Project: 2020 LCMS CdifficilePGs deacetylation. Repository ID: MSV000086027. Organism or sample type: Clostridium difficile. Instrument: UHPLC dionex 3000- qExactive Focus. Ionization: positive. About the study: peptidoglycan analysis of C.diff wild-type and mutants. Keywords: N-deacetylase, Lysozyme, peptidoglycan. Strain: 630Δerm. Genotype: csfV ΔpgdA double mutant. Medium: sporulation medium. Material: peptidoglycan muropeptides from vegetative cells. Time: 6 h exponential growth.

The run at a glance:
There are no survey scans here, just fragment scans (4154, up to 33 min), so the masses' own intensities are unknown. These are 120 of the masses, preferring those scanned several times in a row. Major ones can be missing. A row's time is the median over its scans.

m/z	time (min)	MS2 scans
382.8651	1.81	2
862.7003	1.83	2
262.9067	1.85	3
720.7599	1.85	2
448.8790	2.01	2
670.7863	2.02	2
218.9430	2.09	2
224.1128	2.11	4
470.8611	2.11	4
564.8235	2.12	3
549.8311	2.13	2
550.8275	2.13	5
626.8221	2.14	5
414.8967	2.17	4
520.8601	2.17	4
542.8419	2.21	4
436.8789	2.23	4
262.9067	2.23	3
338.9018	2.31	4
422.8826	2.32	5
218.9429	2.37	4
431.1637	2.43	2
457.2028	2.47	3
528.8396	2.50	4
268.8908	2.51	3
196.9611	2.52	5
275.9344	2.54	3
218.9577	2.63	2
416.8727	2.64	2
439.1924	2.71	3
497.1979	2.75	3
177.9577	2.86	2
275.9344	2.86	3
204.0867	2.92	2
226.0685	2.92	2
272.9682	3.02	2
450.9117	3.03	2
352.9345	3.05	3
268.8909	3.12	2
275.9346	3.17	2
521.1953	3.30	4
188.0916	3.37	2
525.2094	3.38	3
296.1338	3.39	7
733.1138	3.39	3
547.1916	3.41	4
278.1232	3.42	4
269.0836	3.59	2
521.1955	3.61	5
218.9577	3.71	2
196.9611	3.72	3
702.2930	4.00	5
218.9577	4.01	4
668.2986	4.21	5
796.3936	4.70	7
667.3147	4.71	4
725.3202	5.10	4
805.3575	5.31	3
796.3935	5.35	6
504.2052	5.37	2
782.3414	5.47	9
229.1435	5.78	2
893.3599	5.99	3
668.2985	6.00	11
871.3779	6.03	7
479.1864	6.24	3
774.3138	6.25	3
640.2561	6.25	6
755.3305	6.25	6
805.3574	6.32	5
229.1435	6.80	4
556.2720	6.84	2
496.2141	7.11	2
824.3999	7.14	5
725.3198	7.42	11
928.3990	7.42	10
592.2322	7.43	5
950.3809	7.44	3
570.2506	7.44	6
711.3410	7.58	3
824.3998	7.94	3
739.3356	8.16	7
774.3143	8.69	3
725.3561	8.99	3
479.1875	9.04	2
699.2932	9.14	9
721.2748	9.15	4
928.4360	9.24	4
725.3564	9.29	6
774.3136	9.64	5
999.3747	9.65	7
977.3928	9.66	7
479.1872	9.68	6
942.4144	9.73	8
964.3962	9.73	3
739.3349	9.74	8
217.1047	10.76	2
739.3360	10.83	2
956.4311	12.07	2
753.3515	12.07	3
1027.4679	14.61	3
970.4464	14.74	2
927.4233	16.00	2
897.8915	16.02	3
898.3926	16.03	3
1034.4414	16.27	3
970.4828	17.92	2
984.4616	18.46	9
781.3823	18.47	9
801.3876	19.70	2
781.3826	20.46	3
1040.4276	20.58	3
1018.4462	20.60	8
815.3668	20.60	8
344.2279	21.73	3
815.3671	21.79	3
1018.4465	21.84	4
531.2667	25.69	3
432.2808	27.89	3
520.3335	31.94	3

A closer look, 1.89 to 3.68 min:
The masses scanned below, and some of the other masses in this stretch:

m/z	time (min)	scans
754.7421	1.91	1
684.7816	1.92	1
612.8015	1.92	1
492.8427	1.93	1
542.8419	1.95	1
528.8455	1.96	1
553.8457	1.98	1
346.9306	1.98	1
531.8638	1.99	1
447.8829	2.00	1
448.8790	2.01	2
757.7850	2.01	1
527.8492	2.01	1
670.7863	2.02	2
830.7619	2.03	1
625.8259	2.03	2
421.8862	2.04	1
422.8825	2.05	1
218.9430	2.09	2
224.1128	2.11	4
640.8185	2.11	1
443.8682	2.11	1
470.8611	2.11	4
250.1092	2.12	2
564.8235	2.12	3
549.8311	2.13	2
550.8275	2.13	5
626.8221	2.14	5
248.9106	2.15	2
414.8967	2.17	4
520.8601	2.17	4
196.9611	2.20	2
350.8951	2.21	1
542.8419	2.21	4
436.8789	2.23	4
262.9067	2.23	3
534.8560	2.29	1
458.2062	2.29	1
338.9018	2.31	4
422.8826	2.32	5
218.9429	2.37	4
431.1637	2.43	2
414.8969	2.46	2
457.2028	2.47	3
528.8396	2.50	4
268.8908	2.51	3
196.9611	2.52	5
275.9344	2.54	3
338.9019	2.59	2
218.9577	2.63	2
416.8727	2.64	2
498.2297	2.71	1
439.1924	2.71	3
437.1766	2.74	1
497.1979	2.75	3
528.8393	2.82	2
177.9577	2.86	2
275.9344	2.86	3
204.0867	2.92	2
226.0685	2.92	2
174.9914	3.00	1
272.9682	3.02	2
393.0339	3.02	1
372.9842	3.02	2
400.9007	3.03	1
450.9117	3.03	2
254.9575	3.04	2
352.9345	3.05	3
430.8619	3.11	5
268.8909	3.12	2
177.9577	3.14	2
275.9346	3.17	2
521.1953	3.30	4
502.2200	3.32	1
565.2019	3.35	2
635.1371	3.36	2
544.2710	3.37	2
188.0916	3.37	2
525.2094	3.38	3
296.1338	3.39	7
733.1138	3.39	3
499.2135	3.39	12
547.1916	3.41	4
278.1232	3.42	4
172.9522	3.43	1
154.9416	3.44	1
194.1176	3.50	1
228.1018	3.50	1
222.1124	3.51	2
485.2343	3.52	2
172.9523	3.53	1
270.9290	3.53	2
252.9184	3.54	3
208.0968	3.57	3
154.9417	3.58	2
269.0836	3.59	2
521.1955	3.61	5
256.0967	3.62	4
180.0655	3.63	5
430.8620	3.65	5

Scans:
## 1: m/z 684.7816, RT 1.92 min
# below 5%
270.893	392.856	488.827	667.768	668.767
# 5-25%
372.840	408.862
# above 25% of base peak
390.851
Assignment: Likely inorganic or metal-containing ion. (p = 0.80)

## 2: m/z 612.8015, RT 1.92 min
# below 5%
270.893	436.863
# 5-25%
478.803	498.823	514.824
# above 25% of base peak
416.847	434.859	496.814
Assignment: Likely inorganic or metal-containing ion. (p = 0.80)

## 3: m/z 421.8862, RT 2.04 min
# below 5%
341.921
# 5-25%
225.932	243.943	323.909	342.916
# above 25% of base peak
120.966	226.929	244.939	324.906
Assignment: Likely inorganic or metal-containing ion. (p = 0.80)

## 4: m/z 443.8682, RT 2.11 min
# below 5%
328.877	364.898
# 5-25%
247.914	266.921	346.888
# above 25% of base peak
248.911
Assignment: Likely inorganic or metal-containing ion. (p = 0.65)

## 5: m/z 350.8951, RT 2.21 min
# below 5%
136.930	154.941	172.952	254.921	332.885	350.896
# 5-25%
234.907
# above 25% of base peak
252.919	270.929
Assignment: Likely inorganic or metal-containing ion. (p = 0.80)

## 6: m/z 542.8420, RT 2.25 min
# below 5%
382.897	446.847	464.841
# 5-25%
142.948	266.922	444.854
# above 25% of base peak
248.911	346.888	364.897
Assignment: Likely inorganic or metal-containing ion. (p = 0.80)

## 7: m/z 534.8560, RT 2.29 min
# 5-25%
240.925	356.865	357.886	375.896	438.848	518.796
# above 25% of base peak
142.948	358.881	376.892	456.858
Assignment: Likely inorganic or metal-containing ion. (p = 0.80)

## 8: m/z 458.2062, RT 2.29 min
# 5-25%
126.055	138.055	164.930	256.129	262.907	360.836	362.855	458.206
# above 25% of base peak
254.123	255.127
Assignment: By mass alone: 126.055 C6H8NO2+.

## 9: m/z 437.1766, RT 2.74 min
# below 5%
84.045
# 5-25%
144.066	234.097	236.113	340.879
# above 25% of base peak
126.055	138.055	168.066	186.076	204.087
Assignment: Formula candidates: C21H29N2O6S+ 0.27. By mass alone: 168.066 C8H10NO3+, 144.066 C6H10NO3+, 138.055 C7H8NO2+, 126.055 C6H8NO2+.

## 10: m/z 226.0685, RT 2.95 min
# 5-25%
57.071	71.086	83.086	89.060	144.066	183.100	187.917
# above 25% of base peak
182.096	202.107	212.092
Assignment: By mass alone: 144.066 C6H10NO3+, 89.060 C4H9O2+.

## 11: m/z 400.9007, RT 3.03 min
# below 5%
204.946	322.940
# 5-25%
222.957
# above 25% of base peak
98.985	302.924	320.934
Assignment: Likely inorganic or metal-containing ion. (p = 0.80)

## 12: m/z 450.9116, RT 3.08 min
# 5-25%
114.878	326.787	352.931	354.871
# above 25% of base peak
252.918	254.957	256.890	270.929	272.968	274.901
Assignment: Likely inorganic or metal-containing ion. (p = 0.80)

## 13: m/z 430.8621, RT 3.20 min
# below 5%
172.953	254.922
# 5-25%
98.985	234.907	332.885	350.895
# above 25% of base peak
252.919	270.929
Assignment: Likely inorganic or metal-containing ion. (p = 0.80)

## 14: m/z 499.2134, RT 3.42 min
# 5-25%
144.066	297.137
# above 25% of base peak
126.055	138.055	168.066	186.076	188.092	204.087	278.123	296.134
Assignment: By mass alone: 168.066 C8H10NO3+, 144.066 C6H10NO3+, 138.055 C7H8NO2+, 126.055 C6H8NO2+.

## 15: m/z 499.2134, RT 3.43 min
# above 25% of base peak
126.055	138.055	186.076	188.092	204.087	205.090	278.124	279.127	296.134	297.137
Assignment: By mass alone: 138.055 C7H8NO2+, 126.055 C6H8NO2+.

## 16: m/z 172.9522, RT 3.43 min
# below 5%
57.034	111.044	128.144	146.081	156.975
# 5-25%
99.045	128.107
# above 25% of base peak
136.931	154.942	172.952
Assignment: Losses from the precursor: H2O to 154.942.

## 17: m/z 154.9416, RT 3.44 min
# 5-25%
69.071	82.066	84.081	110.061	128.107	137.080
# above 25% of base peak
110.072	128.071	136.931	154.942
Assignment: Unassigned.

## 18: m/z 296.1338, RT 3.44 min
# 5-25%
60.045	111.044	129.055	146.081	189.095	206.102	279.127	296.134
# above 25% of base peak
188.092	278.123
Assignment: Ion formula probably C11H22NO8+. (p = 0.73).
Peak formulas, by exact mass:
296.134 precursor
278.123 C11H20NO7+ loss of H2O
206.102 C8H16NO5+ loss of C3H6O3
188.092 C8H14NO4+
146.081 C6H12NO3+
129.055 C6H9O3+
111.044 C6H7O2+
60.045 C2H6NO+

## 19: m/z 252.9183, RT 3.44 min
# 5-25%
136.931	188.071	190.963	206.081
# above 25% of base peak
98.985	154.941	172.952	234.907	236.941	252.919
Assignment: Unassigned.

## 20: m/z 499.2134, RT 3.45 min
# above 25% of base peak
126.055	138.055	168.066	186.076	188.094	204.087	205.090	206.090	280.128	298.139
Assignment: By mass alone: 168.066 C8H10NO3+, 138.055 C7H8NO2+, 126.055 C6H8NO2+.

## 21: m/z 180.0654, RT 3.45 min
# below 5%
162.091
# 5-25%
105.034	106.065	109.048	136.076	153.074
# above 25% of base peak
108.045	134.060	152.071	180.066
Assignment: C9H10NO3+; most likely C9H9NO3 as [M+H]+. No structure assigned. (p = 0.90).
Peak formulas, by exact mass:
180.066 precursor
152.071 C8H10NO2+ loss of CO
136.076 C8H10NO+ loss of CO2
134.060 C8H8NO+ loss of CH2O2
108.045 C6H6NO+ loss of C3H4O2
106.065 C7H8N+ loss of C2H2O3
105.034 C7H5O+ loss of C2H5NO2

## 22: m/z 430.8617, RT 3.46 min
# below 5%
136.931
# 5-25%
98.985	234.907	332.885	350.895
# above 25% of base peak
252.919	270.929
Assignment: Likely inorganic or metal-containing ion. (p = 0.80)

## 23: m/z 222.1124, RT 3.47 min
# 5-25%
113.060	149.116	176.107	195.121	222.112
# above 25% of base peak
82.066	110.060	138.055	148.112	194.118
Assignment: C12H16NO3+; most likely C12H15NO3 as [M+H]+. No structure assigned. (p = 0.82).
Peak formulas, by exact mass:
222.112 precursor
194.118 C11H16NO2+ loss of CO
176.107 C11H14NO+ loss of CH2O2
148.112 C10H14N+ loss of C2H2O3
138.055 C7H8NO2+ loss of C5H8O
113.060 C6H9O2+
110.060 C6H8NO+
82.066 C5H8N+

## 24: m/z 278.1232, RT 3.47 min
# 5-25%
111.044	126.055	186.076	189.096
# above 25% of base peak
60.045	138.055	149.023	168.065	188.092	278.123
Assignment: C11H20NO7+; most likely C11H19NO7 as [M+H]+. No structure assigned. (p = 0.72).
Peak formulas, by exact mass:
278.123 precursor
188.092 C8H14NO4+ loss of C3H6O3
186.076 C8H12NO4+ loss of C3H8O3
168.065 C8H10NO3+
149.023 C8H5O3+
138.055 C7H8NO2+
126.055 C6H8NO2+
111.044 C6H7O2+
60.045 C2H6NO+

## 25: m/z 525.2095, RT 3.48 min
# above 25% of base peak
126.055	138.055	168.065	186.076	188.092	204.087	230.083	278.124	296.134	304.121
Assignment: By mass alone: 138.055 C7H8NO2+, 126.055 C6H8NO2+.

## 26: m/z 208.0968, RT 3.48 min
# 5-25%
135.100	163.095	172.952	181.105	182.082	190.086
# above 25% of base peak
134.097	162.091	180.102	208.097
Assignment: C11H14NO3+; most likely C11H13NO3 as [M+H]+. No structure assigned. (p = 0.77).
Peak formulas, by exact mass:
208.097 precursor
190.086 C11H12NO2+ loss of H2O
182.082 C9H12NO3+ loss of C2H2
180.102 C10H14NO2+ loss of CO
162.091 C10H12NO+ loss of CH2O2
134.097 C9H12N+ loss of C2H2O3

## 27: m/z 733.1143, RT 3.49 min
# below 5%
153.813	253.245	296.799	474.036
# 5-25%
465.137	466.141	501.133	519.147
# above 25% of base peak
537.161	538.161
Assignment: Formula candidates: C37H27NaO13P+ 0.11.

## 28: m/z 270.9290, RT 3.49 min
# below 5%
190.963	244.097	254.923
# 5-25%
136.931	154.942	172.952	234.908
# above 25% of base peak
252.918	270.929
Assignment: Likely inorganic or metal-containing ion. (p = 0.80)

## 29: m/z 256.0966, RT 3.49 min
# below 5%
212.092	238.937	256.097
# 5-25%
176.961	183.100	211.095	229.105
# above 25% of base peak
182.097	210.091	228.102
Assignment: Ion formula probably C15H14NO3+. (p = 0.77).
Peak formulas, by exact mass:
256.097 precursor
228.102 C14H14NO2+ loss of CO
210.091 C14H12NO+ loss of CH2O2
182.097 C13H12N+ loss of C2H2O3

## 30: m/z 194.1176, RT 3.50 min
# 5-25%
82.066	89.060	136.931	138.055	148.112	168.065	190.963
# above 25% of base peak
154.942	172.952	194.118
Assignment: C11H16NO2+; most likely C11H15NO2 as [M+H]+. No structure assigned.

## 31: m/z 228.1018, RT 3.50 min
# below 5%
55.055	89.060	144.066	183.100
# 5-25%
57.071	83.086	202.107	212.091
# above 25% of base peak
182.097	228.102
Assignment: C14H14NO2+; most likely C14H13NO2 as [M+H]+. No structure assigned.

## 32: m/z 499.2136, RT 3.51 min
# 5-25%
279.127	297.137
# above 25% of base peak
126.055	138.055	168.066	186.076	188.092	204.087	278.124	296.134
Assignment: By mass alone: 168.066 C8H10NO3+, 138.055 C7H8NO2+, 126.055 C6H8NO2+.

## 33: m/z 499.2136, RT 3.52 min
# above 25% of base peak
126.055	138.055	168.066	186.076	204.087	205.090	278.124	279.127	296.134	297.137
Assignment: By mass alone: 168.066 C8H10NO3+, 138.055 C7H8NO2+, 126.055 C6H8NO2+.

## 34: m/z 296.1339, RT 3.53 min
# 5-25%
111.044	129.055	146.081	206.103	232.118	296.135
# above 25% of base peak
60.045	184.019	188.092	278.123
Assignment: Ion formula probably C11H22NO8+. (p = 0.73).
Peak formulas, by exact mass:
296.135 precursor
278.123 C11H20NO7+ loss of H2O
232.118 C10H18NO5+ loss of CH2O2 + H2O
206.103 C8H16NO5+ loss of C3H6O3
188.092 C8H14NO4+
146.081 C6H12NO3+
129.055 C6H9O3+
111.044 C6H7O2+
60.045 C2H6NO+

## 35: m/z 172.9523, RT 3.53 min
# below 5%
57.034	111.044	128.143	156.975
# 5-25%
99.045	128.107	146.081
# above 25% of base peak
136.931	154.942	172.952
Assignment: Losses from the precursor: H2O to 154.942.

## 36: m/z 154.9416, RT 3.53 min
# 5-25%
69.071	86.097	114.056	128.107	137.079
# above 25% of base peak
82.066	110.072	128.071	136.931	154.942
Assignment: No confident match or formula.

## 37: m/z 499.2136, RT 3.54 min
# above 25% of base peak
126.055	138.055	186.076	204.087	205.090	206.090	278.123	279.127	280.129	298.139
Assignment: By mass alone: 138.055 C7H8NO2+, 126.055 C6H8NO2+.

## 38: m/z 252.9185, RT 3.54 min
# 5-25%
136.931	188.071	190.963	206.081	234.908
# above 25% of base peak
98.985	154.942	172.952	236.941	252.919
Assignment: Not annotated.

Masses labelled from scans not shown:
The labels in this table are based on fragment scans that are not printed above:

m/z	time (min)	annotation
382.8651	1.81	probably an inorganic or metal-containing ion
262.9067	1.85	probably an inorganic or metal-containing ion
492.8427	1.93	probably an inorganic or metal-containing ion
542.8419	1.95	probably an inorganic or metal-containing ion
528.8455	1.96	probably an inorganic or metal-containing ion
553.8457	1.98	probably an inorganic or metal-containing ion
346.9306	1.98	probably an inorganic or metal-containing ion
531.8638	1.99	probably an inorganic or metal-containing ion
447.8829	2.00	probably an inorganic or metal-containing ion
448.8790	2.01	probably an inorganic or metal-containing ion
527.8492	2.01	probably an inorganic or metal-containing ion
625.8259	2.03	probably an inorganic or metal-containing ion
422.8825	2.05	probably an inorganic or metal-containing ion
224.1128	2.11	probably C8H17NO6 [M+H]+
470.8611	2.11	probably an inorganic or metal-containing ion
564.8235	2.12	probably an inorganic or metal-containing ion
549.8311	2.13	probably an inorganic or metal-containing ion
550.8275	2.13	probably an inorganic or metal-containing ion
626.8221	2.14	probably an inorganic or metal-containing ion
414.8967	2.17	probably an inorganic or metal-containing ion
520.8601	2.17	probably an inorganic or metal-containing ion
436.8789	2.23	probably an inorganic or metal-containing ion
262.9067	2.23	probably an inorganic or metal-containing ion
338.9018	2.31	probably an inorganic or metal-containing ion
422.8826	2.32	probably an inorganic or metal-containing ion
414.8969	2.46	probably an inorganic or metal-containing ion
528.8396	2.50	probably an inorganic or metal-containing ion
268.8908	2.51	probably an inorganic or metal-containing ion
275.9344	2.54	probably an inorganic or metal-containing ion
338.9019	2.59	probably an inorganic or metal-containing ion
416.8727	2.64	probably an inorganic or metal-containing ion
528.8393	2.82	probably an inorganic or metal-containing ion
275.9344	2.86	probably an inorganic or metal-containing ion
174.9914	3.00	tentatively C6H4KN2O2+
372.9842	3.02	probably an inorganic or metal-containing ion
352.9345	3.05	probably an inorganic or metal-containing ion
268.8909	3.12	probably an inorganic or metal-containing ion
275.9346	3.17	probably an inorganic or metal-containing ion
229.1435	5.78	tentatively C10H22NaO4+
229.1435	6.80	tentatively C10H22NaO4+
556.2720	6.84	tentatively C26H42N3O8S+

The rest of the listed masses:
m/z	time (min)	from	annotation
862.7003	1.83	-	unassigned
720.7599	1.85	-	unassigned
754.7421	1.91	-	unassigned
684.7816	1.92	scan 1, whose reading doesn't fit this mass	unassigned
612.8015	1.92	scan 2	probably an inorganic or metal-containing ion
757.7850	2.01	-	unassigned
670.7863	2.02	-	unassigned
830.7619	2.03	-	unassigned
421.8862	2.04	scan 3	probably an inorganic or metal-containing ion
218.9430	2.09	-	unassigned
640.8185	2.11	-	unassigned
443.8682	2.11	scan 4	probably an inorganic or metal-containing ion
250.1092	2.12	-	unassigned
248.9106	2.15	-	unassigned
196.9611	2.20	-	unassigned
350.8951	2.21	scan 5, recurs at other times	probably an inorganic or metal-containing ion (perhaps background, or a peak's tail)
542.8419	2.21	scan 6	probably an inorganic or metal-containing ion
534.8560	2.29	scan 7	probably an inorganic or metal-containing ion
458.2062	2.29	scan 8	unassigned
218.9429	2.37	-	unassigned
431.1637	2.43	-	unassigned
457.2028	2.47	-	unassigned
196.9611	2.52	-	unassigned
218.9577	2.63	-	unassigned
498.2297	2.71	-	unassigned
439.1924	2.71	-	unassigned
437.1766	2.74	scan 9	unassigned
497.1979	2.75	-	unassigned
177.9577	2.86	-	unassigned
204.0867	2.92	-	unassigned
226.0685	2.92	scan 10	unassigned
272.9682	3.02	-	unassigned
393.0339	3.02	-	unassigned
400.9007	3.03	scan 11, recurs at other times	probably an inorganic or metal-containing ion (perhaps background, or a peak's tail)
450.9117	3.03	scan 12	probably an inorganic or metal-containing ion
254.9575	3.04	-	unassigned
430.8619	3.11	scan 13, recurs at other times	probably an inorganic or metal-containing ion (perhaps background, or a peak's tail)
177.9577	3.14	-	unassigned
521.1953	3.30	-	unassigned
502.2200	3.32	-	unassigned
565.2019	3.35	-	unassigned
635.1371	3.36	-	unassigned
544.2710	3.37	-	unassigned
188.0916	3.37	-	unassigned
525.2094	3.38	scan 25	unassigned
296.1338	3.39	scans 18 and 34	tentatively C11H22NO8+
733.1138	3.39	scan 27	unassigned
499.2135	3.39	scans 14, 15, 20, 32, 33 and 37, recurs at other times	unassigned (perhaps background, or a peak's tail)
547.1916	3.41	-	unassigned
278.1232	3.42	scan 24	probably C11H19NO7 [M+H]+
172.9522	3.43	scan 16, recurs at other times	unassigned (perhaps background, or a peak's tail)
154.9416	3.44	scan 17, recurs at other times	unassigned (perhaps background, or a peak's tail)
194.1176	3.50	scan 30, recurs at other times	probably C11H15NO2 [M+H]+ (perhaps background, or a peak's tail)
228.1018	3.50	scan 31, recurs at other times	probably C14H13NO2 [M+H]+ (perhaps background, or a peak's tail)
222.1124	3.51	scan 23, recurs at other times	probably C12H15NO3 [M+H]+ (perhaps background, or a peak's tail)
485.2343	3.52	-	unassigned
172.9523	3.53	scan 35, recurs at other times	unassigned (perhaps background, or a peak's tail)
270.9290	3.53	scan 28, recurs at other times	probably an inorganic or metal-containing ion (perhaps background, or a peak's tail)
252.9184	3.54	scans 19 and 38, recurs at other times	unassigned (perhaps background, or a peak's tail)
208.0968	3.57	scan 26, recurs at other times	probably C11H13NO3 [M+H]+ (perhaps background, or a peak's tail)
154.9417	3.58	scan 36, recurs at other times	unassigned (perhaps background, or a peak's tail)
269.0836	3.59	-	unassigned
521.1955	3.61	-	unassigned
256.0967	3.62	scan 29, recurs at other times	tentatively C15H14NO3+ (perhaps background, or a peak's tail)
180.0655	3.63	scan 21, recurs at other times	probably C9H9NO3 [M+H]+ (perhaps background, or a peak's tail)
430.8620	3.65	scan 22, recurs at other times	probably an inorganic or metal-containing ion (perhaps background, or a peak's tail)
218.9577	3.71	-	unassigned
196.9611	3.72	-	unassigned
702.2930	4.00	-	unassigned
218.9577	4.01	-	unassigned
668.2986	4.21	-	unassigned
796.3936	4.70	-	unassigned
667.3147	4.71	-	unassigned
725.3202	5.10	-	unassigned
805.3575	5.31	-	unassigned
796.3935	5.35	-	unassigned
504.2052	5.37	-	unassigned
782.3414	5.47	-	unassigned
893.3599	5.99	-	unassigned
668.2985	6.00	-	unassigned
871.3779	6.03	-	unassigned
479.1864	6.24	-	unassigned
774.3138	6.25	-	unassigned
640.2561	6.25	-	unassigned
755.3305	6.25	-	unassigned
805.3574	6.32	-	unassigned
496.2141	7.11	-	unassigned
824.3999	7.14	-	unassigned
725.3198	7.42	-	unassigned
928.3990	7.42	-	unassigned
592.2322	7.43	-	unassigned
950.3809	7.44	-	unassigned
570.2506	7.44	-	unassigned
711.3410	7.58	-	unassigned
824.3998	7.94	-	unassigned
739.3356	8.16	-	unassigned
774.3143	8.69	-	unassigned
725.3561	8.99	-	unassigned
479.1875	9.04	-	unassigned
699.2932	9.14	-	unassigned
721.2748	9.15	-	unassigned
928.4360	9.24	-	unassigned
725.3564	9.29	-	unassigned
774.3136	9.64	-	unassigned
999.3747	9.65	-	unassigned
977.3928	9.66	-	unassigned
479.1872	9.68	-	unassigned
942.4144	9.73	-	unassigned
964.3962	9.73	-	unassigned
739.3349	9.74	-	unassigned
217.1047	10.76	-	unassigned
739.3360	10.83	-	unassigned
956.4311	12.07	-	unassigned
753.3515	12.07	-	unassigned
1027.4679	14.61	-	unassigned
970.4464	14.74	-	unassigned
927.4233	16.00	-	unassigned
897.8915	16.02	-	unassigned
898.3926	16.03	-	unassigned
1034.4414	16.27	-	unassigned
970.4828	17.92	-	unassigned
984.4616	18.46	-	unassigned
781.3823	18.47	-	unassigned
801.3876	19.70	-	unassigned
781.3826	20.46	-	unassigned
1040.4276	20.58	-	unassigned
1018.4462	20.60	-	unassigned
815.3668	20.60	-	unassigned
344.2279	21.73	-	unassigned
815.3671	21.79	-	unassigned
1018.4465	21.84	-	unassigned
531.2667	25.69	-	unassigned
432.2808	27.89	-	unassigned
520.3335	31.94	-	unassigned